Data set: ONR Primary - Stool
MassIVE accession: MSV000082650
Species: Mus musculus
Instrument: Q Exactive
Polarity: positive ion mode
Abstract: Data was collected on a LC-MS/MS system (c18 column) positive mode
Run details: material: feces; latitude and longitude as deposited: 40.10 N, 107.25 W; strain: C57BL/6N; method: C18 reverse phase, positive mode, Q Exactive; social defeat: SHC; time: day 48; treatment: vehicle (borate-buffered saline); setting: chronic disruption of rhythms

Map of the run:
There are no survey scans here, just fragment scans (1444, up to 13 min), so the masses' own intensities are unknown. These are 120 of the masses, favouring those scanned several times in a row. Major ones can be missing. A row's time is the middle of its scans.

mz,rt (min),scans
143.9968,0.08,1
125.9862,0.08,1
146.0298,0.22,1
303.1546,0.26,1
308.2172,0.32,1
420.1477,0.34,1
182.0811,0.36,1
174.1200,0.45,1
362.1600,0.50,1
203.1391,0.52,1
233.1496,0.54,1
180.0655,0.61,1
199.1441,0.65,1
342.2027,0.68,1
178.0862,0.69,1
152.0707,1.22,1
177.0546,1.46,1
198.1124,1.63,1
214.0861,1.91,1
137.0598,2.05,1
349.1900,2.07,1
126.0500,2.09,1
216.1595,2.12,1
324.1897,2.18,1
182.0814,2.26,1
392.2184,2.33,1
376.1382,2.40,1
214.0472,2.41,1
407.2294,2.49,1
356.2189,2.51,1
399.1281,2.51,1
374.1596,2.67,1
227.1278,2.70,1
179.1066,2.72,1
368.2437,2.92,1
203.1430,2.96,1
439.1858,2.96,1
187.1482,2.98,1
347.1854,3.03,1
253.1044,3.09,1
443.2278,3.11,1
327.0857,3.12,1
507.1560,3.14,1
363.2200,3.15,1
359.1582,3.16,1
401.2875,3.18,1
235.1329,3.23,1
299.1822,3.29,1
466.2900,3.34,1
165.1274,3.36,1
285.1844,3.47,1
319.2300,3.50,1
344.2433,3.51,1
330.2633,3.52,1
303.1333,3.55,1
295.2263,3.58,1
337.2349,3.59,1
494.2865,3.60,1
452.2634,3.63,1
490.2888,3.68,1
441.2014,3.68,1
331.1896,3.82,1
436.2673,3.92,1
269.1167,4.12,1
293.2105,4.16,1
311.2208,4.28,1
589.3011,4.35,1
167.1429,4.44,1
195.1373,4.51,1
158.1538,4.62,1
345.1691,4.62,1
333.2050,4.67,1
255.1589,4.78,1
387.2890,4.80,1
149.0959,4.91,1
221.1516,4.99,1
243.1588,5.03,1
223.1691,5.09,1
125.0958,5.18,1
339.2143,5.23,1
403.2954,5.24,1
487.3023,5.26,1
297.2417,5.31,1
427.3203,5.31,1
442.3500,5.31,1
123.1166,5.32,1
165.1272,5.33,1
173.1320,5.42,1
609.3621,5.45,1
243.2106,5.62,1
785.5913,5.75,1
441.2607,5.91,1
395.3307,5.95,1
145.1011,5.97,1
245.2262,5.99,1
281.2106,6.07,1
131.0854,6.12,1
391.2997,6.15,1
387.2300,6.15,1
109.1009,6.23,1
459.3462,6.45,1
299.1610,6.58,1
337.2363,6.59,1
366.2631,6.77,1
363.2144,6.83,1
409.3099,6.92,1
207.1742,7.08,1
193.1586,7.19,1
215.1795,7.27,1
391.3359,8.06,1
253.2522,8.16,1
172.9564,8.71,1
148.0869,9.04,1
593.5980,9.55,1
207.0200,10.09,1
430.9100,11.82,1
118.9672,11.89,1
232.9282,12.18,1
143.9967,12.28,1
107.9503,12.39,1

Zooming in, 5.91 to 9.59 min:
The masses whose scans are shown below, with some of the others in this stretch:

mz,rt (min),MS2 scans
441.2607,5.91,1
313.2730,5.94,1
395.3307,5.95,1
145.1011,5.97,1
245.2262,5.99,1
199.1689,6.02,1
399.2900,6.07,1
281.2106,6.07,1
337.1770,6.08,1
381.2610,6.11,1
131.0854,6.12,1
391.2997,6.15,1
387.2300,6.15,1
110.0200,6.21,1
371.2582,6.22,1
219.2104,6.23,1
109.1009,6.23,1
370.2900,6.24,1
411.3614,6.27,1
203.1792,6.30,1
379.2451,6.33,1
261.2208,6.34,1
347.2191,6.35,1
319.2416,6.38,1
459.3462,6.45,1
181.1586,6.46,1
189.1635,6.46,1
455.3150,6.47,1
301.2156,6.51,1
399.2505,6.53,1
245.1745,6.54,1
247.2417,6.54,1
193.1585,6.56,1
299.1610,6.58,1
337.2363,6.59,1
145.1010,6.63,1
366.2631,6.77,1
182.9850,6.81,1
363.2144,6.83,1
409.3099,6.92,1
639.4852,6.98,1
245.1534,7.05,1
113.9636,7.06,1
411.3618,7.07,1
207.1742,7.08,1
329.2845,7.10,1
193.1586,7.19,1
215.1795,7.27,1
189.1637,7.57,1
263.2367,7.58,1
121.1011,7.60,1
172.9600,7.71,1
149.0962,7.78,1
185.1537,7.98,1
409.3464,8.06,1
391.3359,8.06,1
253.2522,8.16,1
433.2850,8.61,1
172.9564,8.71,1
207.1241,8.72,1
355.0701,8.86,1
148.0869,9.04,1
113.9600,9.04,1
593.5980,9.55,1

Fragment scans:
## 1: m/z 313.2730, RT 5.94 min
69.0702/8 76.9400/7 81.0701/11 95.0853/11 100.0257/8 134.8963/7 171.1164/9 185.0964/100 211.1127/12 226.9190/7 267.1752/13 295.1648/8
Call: Ion formula C19H37O3+; adduct and structure open. This scan alone may not settle the call. Much of the strong signal is not assigned to this ion.

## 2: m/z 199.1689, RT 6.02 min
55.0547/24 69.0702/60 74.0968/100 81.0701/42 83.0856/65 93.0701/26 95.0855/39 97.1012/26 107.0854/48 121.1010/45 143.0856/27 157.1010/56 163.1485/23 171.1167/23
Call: Ion formula C12H23O2+; adduct and structure open. Confidence 1.00.
Peak assignments:
163.1485: C12H19+ loss of 2 H2O
121.1010: C9H13+
107.0854: C8H11+
97.1012: C7H13+
95.0855: C7H11+
93.0701: C7H9+
83.0856: C6H11+
81.0701: C6H9+
69.0702: C5H9+
55.0547: C4H7+

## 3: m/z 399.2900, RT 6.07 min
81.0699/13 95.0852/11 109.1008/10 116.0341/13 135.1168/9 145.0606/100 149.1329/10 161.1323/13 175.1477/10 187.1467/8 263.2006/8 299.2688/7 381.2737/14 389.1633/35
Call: By mass alone: 161.1323 C12H17+, 149.1329 C11H17+, 145.0606 C5H9N2O3+, 135.1168 C10H15+, 116.0341 C4H6NO3+, 109.1008 C8H13+, 95.0852 C7H11+, 81.0699 C6H9+.

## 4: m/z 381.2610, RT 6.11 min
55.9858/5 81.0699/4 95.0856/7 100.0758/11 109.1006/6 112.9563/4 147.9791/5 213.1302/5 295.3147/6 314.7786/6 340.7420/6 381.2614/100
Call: Ion formula probably C20H38NaO5+. This scan alone may not settle the call.

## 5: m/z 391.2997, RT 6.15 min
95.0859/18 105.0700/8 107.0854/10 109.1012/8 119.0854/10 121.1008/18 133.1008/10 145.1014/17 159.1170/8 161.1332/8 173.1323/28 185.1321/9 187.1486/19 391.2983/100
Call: Ion formula probably C28H39O+. Another ion of the same compound would help confirm this. Confidence 0.82.
Peak assignments:
391.2983: precursor
187.1486: C14H19+
185.1321: C14H17+
173.1323: C13H17+
161.1332: C12H17+
159.1170: C12H15+
145.1014: C11H13+
133.1008: C10H13+
121.1008: C9H13+
119.0854: C9H11+
109.1012: C8H13+
107.0854: C8H11+
105.0700: C8H9+
95.0859: C7H11+

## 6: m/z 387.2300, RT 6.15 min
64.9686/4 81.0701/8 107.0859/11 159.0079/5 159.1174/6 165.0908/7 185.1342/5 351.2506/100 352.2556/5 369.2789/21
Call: By mass alone: 159.1174 C12H15+, 107.0859 C8H11+, 81.0701 C6H9+.

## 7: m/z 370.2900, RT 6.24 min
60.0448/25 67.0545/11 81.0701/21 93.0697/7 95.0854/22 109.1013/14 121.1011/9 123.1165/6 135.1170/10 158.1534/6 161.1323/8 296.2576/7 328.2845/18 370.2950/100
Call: By mass alone: 161.1323 C12H17+, 135.1170 C10H15+, 123.1165 C9H15+, 121.1011 C9H13+, 109.1013 C8H13+, 95.0854 C7H11+, 93.0697 C7H9+, 81.0701 C6H9+, 67.0545 C5H7+, 60.0448 C2H6NO+.

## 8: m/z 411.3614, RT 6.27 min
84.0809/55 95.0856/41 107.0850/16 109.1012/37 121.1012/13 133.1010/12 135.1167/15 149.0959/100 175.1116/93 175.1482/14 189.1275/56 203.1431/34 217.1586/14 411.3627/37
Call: By mass alone: 149.0959 C10H13O+, 135.1167 C10H15+, 133.1010 C10H13+, 121.1012 C9H13+, 109.1012 C8H13+, 107.0850 C8H11+, 95.0856 C7H11+, 84.0809 C5H10N+. Often a marker: 84.0809 (lysine or pipecolate immonium); isomers are possible.

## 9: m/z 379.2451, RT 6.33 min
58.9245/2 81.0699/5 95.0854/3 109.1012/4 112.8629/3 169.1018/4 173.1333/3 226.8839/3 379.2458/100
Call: Ion formula probably C20H36NaO5+. Another ion of the same compound would help confirm this. Confidence 0.78.
Peak assignments:
379.2458: precursor
173.1333: C13H17+
169.1018: C13H13+
109.1012: C8H13+
95.0854: C7H11+
81.0699: C6H9+

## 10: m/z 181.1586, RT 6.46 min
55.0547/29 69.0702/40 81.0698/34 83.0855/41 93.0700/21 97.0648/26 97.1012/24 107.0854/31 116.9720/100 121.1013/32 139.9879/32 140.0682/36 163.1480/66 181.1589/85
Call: Ion formula C12H21O+; adduct and structure open. Confidence 1.00.
Peak assignments:
181.1589: precursor
163.1480: C12H19+ loss of H2O
121.1013: C9H13+ loss of C3H8O
107.0854: C8H11+ loss of C4H10O
97.1012: C7H13+ loss of C5H8O
97.0648: C6H9O+ loss of C6H12
93.0700: C7H9+ loss of C5H12O
83.0855: C6H11+ loss of C6H10O
81.0698: C6H9+
69.0702: C5H9+
55.0547: C4H7+

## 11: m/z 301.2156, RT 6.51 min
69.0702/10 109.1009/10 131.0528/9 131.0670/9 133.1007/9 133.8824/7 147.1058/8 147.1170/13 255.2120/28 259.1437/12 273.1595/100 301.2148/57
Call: Ion formula probably C20H29O2+.

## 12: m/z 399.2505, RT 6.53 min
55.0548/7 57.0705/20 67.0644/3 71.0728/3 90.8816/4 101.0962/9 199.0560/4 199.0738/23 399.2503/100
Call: Likely Tri(butoxyethyl)phosphate, CCCCOCCOP(=O)(OCCOCCCC)OCCOCCCC (C18H39O7P, [M+H]+). Confidence 0.90. Class: Organic phosphoric acids and derivatives.
Peak assignments:
399.2503: precursor
199.0738: C6H16O5P+
101.0962: C6H13O+ (*CCOCCCC)
57.0705: C4H9+ (*CCCC)
55.0548: C4H7+
Possible structures for C18H39O7P [M+H]+ (probability):
Tri(butoxyethyl)phosphate, CCCCOCCOP(=O)(OCCOCCCC)OCCOCCCC (0.90)
none of these (0.10)

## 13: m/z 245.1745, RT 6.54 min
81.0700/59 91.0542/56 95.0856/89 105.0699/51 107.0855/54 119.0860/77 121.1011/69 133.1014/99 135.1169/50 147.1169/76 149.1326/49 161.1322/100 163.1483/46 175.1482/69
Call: Likely formula C13H24O4 ([M+H]+, ion C13H25O4+). Confidence 0.74.
Peak assignments:
163.1483: C12H19+
161.1322: C12H17+
149.1326: C11H17+
147.1169: C11H15+
135.1169: C10H15+
133.1014: C10H13+
121.1011: C9H13+
119.0860: C9H11+
107.0855: C8H11+
105.0699: C8H9+
95.0856: C7H11+
91.0542: C7H7+
81.0700: C6H9+

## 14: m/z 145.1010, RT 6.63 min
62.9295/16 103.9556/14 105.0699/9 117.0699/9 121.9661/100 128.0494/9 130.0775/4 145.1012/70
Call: Ion formula C11H13+; adduct and structure open. This scan alone may not settle the call. Much of the strong signal is not assigned to this ion.

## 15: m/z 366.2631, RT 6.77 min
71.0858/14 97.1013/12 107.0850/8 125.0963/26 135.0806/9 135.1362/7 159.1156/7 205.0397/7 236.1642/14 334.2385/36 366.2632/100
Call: Ion formula C21H36NO4+; adduct and structure open. This scan alone may not settle the call. Confidence 0.96.
Peak assignments:
366.2632: precursor
334.2385: C20H32NO3+ loss of CH4O
236.1642: C14H22NO2+
135.0806: C9H11O+
125.0963: C8H13O+
107.0850: C8H11+
97.1013: C7H13+
71.0858: C5H11+

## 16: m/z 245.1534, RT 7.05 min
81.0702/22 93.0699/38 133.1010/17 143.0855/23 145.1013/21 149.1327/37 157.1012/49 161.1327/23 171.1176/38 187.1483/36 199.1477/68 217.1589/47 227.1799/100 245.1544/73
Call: Ion formula C16H21O2+; adduct and structure open. Confidence 0.99.
Peak assignments:
245.1544: precursor
217.1589: C15H21O+ loss of CO
199.1477: C15H19+ loss of CH2O2
187.1483: C14H19+ loss of C2H2O2
171.1176: C13H15+ loss of C3H6O2
161.1327: C12H17+ loss of C4H4O2
157.1012: C12H13+ loss of C4H8O2
149.1327: C11H17+ loss of C5H4O2
145.1013: C11H13+
143.0855: C11H11+
133.1010: C10H13+
93.0699: C7H9+
81.0702: C6H9+

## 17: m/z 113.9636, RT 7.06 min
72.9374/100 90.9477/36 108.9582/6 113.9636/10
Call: Likely iron adduct ion: FeC2H4NO+. Confidence 0.97.

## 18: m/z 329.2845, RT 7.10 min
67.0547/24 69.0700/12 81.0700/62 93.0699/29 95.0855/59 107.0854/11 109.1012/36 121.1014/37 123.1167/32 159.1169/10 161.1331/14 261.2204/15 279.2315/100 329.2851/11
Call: Ion formula probably C23H37O+. Confidence 0.60.
Peak assignments:
329.2851: precursor
261.2204: C18H29O+ loss of C5H8
161.1331: C12H17+
159.1169: C12H15+
123.1167: C9H15+
121.1014: C9H13+
109.1012: C8H13+
107.0854: C8H11+
95.0855: C7H11+
93.0699: C7H9+
81.0700: C6H9+
69.0700: C5H9+
67.0547: C5H7+

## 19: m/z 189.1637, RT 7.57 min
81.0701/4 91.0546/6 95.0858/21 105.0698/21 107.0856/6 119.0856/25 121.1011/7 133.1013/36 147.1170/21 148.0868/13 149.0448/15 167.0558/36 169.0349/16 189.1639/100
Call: Ion formula C14H21+; adduct and structure open. Confidence 0.95.
Peak assignments:
189.1639: precursor
147.1170: C11H15+ loss of C3H6
133.1013: C10H13+ loss of C4H8
121.1011: C9H13+ loss of C5H8
119.0856: C9H11+ loss of C5H10
107.0856: C8H11+ loss of C6H10
105.0698: C8H9+ loss of C6H12
95.0858: C7H11+ loss of C7H10
91.0546: C7H7+ loss of C7H14
81.0701: C6H9+

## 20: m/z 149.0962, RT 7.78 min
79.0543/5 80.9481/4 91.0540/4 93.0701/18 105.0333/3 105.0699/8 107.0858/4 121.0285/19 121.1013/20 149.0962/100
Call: Likely formula C10H12O ([M+H]+, ion C10H13O+). Confidence 0.71.
Peak assignments:
149.0962: precursor
121.1013: C9H13+ loss of CO
107.0858: C8H11+ loss of C2H2O
105.0699: C8H9+ loss of C2H4O
105.0333: C7H5O+ loss of C3H8
93.0701: C7H9+ loss of C3H4O
91.0540: C7H7+ loss of C3H6O
79.0543: C6H7+ loss of C4H6O
Possible structures for C10H12O [M+H]+ (probability):
Mesitaldehyde, Cc1cc(C)c(C=O)c(C)c1 (0.05)
Cuminaldehyde, CC(C)c1ccc(C=O)cc1 (0.03)
2,4,5-trimethylbenzaldehyde, Cc1cc(C)c(C=O)cc1C (0.03)
none of these (0.89)

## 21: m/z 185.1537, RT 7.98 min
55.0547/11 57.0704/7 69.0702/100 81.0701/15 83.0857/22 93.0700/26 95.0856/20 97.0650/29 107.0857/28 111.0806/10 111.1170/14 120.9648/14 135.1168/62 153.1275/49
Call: Likely formula C11H20O2 ([M+H]+, ion C11H21O2+). Confidence 0.86.
Peak assignments:
153.1275: C10H17O+ loss of CH4O
135.1168: C10H15+
111.1170: C8H15+ loss of C3H6O2
111.0806: C7H11O+ loss of C4H10O
107.0857: C8H11+
97.0650: C6H9O+ loss of C5H12O
95.0856: C7H11+ loss of C4H10O2
93.0700: C7H9+
83.0857: C6H11+
81.0701: C6H9+
69.0702: C5H9+
57.0704: C4H9+
55.0547: C4H7+

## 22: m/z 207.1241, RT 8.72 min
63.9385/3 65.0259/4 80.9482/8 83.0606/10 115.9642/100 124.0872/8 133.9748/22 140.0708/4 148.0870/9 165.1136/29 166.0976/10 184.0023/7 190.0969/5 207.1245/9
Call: Ion formula C10H15N4O+; adduct and structure open. Another ion of the same compound would help confirm this. Much of the strong signal is not assigned to this ion.

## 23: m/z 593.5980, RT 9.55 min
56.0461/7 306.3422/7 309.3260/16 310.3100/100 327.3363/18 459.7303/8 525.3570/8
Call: Likely CCCCCCCCCCCCCCCCCC(=O)NCCNC(=O)CCCCCCCCCCCCCCCCC or a close isomer (C38H76N2O2, [M+H]+). Confidence 0.73. Class: Fatty Acyls.
Peak assignments:
327.3363: C20H43N2O+
310.3100: C20H40NO+
309.3260: C20H41N2+

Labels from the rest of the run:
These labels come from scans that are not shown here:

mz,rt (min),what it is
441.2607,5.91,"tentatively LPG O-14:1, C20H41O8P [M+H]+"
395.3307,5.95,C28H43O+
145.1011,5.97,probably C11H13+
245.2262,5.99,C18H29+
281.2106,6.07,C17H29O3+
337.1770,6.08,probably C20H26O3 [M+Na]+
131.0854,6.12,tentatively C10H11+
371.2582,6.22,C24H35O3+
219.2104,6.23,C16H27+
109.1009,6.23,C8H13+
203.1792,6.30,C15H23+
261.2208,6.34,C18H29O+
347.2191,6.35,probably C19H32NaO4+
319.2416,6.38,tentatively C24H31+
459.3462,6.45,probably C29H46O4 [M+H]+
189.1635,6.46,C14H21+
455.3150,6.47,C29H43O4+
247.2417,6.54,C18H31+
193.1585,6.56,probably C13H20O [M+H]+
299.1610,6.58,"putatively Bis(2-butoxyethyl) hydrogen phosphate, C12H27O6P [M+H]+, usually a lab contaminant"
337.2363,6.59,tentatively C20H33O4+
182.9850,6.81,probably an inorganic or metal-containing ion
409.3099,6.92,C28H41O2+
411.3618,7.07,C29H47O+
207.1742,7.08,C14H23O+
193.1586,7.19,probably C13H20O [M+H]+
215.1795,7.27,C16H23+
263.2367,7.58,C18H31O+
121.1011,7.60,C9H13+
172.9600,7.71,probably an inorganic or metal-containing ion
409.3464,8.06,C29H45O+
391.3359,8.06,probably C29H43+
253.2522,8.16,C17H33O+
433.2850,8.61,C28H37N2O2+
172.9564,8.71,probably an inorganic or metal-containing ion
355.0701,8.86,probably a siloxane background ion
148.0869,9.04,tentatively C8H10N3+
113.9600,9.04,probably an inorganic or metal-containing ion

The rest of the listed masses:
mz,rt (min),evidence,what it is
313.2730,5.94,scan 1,probably C19H37O3+ (the spectrum may be mixed)
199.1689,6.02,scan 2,C12H23O2+
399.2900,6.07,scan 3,not assigned
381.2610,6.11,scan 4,tentatively C20H38NaO5+
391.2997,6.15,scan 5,tentatively C28H39O+
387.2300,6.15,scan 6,not assigned
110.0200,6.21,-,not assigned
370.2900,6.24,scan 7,not assigned
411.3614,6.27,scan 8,not assigned
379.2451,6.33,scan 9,tentatively C20H36NaO5+
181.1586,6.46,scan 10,C12H21O+
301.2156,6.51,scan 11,tentatively C20H29O2+
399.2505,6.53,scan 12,"likely Tri(butoxyethyl)phosphate, C18H39O7P [M+H]+, usually a lab contaminant"
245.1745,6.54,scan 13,probably C13H24O4 [M+H]+
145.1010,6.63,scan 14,probably C11H13+ (the spectrum may be mixed)
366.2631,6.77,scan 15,probably C21H36NO4+
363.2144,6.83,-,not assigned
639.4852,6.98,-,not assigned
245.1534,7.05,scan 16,C16H21O2+
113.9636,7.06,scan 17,probably an iron adduct ion
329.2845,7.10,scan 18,tentatively C23H37O+
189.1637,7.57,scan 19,C14H21+
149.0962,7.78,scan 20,probably C10H12O [M+H]+
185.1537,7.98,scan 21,probably C11H20O2 [M+H]+
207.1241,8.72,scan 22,probably C10H15N4O+ (the spectrum may be mixed)
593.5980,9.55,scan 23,"likely CCCCCCCCCCCCCCCCCC(=O)NCCNC(=O)CCCCCCCCCCCCCCCCC or an isomer, C38H76N2O2 [M+H]+, usually a lab contaminant"